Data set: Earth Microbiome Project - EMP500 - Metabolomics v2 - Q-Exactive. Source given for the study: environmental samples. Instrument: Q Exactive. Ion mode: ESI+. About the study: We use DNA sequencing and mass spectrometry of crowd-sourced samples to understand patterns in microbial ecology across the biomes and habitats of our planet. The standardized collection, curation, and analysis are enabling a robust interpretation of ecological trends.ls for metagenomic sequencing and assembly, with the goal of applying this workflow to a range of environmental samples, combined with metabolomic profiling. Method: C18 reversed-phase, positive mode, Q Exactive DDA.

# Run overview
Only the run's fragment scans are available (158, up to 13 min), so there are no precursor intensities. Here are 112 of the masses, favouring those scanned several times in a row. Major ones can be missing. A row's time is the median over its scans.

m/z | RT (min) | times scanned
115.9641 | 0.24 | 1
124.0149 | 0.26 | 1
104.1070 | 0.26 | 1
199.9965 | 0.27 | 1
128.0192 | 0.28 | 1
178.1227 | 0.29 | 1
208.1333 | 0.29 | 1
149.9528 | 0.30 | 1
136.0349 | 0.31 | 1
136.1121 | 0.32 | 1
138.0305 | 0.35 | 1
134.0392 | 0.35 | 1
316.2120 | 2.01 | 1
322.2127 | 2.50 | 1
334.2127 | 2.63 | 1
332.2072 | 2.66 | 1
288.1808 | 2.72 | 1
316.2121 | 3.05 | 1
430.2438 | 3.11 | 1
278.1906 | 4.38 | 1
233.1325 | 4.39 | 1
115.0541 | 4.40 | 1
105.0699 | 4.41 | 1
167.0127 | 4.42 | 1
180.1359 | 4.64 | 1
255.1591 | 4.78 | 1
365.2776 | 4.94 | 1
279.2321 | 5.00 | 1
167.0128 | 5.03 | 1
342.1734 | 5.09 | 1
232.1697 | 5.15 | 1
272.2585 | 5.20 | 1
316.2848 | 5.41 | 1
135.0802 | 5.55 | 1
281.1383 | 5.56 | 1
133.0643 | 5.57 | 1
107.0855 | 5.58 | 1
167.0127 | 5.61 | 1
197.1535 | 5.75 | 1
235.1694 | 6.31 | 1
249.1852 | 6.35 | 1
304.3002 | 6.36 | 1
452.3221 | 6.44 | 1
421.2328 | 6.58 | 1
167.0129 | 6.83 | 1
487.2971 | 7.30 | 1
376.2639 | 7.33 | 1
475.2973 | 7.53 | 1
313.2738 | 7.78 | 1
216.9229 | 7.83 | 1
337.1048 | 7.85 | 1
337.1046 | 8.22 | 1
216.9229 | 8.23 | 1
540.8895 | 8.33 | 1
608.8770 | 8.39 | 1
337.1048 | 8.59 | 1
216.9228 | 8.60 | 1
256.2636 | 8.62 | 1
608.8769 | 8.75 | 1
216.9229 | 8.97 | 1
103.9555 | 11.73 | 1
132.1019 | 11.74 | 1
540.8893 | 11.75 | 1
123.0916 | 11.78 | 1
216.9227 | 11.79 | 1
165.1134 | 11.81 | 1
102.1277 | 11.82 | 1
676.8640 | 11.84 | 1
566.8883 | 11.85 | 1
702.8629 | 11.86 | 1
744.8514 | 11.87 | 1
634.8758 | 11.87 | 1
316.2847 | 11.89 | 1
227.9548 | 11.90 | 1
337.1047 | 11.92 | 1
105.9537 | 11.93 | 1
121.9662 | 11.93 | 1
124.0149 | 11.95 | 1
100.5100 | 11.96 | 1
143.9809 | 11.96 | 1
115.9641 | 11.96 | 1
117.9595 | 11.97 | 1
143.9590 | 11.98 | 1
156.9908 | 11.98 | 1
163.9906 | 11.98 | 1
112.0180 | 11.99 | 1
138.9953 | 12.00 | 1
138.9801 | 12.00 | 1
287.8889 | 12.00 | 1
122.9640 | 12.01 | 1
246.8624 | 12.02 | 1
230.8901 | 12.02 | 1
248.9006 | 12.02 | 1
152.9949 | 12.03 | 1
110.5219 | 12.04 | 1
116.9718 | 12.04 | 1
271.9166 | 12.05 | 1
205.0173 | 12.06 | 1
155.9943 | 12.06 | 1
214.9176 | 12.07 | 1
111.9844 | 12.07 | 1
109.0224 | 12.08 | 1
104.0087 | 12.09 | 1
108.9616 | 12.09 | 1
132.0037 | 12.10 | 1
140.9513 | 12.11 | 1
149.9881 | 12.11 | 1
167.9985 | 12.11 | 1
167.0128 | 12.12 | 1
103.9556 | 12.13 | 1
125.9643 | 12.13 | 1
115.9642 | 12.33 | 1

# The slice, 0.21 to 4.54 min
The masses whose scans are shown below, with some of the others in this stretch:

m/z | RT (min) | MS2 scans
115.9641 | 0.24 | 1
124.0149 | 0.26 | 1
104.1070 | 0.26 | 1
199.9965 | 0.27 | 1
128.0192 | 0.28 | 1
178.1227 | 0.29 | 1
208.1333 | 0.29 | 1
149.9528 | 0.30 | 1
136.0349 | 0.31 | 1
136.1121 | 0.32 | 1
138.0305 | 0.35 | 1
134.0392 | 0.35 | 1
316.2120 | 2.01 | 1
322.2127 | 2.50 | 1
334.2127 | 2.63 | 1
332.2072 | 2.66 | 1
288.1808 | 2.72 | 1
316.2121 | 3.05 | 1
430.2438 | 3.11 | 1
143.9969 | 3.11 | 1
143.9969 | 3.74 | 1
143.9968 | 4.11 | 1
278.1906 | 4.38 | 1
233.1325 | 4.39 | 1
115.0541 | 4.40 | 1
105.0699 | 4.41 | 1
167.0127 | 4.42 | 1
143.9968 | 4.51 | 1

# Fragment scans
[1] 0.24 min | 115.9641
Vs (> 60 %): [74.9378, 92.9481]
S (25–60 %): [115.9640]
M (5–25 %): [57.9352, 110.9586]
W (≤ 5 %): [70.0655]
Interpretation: Likely inorganic or metal-containing ion.

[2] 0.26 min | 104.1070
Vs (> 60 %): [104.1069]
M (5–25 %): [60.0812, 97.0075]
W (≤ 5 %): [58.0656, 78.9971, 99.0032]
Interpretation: [M]+ of C5H14NO; probably Choline, C[N+](C)(C)CCO or a near isomer. Class: Organonitrogen compounds.
Chance of each structure for C5H14NO [M]+: Choline, C[N+](C)(C)CCO 47% | none of these 53%
Assigned peaks: m/z 104.1069 C5H14NO+ precursor | m/z 60.0812 C3H10N+ | m/z 58.0656 C3H8N+

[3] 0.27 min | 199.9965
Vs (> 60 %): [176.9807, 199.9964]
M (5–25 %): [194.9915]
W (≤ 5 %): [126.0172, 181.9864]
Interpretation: Likely inorganic or metal-containing ion.

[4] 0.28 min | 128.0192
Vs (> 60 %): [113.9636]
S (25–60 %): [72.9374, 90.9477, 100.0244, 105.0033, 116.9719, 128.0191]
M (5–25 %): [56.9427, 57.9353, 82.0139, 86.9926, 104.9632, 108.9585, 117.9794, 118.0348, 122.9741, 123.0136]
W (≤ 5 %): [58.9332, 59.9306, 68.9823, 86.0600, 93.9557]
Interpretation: Likely magnesium adduct ion: MgC3H6NO3+. A better scan would help confirm this.

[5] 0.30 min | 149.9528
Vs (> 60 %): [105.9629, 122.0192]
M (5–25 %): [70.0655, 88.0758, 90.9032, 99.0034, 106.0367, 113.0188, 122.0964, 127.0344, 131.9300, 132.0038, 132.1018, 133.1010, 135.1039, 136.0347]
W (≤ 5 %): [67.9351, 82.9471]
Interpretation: Likely inorganic or metal-containing ion. A better scan would help confirm this.

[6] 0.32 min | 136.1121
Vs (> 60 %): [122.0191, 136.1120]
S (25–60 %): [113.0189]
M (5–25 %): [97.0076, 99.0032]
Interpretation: Tentative composition C9H14N+. Some main peaks are unassigned, so the spectrum may be mixed.

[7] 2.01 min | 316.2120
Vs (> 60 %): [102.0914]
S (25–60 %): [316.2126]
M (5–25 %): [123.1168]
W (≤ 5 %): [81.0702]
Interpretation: Ion C16H30NO5+, likely [M+H]+ of C16H29NO5; structure open. A better scan would help confirm this.
Assigned peaks: m/z 316.2126 C16H30NO5+ precursor | m/z 123.1168 C9H15+ | m/z 102.0914 C5H12NO+ | m/z 81.0702 C6H9+

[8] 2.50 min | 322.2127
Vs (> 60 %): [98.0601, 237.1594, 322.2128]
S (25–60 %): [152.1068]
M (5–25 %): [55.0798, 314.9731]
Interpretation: Ion C17H28N3O3+, likely [M+H]+ of C17H27N3O3; structure open.
Assigned peaks: m/z 322.2128 C17H28N3O3+ precursor | m/z 237.1594 C13H21N2O2+ | m/z 152.1068 C9H14NO+ | m/z 98.0601 C5H8NO+

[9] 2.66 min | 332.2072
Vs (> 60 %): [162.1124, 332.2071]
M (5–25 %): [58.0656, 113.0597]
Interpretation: Tentative formulas, best first: C16H30NO6+, score 0.65. Assuming C16H30NO6+: fragments: 162.1124 C7H16NO3+, 113.0597 C6H9O2+, 58.0656 C3H8N+.

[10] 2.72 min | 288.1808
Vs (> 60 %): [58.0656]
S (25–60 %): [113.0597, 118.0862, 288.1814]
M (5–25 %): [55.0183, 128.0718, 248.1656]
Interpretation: Tentative composition C14H26NO5+.
Assigned peaks: m/z 288.1814 C14H26NO5+ precursor | m/z 118.0862 C5H12NO2+ | m/z 113.0597 C6H9O2+ | m/z 58.0656 C3H8N+ | m/z 55.0183 C3H3O+

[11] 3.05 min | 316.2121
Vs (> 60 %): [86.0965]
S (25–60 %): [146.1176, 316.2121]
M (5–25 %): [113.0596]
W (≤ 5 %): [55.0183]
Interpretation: Ion C16H30NO5+, likely [M+H]+ of C16H29NO5; structure open. A better scan would help confirm this.
Chance of each structure for C16H29NO5 [M+H]+: CC(C)CC(NC(=O)CCCCCCCCC(=O)O)C(=O)O (in silico) 8% | CCC(C)C(NC(=O)CCCCCCCCC(=O)O)C(=O)O (in silico) 4% | none of these 88%
Assigned peaks: m/z 316.2121 C16H30NO5+ precursor | m/z 146.1176 C7H16NO2+ | m/z 113.0596 C6H9O2+ | m/z 86.0965 C5H12N+ | m/z 55.0183 C3H3O+

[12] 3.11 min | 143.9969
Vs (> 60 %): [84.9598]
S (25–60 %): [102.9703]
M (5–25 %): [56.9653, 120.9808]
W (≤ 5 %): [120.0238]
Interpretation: Likely calcium adduct ion: CaC4H5N2Na+.

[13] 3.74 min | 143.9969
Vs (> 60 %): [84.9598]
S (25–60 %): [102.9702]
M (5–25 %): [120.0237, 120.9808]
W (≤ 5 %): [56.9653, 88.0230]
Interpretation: Likely inorganic or metal-containing ion.

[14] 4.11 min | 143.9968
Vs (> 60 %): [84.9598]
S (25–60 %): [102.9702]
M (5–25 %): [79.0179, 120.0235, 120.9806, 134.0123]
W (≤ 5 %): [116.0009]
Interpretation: Likely calcium adduct ion: CaC4H5N2Na+.

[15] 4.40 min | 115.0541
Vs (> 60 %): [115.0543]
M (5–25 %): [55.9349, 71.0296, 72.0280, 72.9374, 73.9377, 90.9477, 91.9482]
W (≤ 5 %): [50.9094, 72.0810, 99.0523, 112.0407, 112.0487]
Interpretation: Likely inorganic or metal-containing ion. A better scan would help confirm this.

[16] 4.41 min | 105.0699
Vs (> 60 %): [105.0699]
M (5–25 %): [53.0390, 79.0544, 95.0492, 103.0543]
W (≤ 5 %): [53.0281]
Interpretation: Ion formula C8H9+; adduct and structure open.

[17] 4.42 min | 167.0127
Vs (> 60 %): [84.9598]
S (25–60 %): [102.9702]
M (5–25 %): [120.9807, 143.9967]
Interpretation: Likely inorganic or metal-containing ion.

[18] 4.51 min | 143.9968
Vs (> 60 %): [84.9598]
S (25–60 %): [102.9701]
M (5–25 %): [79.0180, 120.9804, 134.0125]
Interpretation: Likely calcium adduct ion: CaC3H6NO3+.

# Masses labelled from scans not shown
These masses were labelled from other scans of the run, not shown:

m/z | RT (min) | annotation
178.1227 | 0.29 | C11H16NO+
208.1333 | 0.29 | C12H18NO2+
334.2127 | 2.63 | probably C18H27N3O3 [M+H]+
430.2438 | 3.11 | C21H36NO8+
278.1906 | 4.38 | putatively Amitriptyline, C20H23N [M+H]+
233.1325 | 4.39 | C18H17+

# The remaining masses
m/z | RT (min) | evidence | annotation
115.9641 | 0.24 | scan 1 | probably an inorganic or metal-containing ion
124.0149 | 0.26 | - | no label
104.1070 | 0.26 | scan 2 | likely Choline or an isomer, C5H14NO [M]+
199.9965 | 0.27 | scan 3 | probably an inorganic or metal-containing ion
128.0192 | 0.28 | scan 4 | probably a magnesium adduct ion
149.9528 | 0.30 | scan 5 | probably an inorganic or metal-containing ion
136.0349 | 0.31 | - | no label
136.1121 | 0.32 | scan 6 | tentatively C9H14N+ (the spectrum may be mixed)
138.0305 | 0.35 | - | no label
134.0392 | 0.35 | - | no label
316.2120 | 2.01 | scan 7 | probably C16H29NO5 [M+H]+
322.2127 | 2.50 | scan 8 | probably C17H27N3O3 [M+H]+
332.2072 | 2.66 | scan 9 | no label
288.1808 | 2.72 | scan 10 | tentatively C14H26NO5+
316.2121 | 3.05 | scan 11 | probably C16H29NO5 [M+H]+
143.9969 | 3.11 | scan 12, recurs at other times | probably a calcium adduct ion (perhaps background, or a peak's tail)
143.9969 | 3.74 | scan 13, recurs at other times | probably an inorganic or metal-containing ion (perhaps background, or a peak's tail)
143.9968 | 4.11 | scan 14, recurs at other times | probably a calcium adduct ion (perhaps background, or a peak's tail)
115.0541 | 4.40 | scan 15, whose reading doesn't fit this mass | no label
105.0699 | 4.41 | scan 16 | probably C8H9+
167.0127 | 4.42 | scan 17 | probably an inorganic or metal-containing ion
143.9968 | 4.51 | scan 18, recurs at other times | probably a calcium adduct ion (perhaps background, or a peak's tail)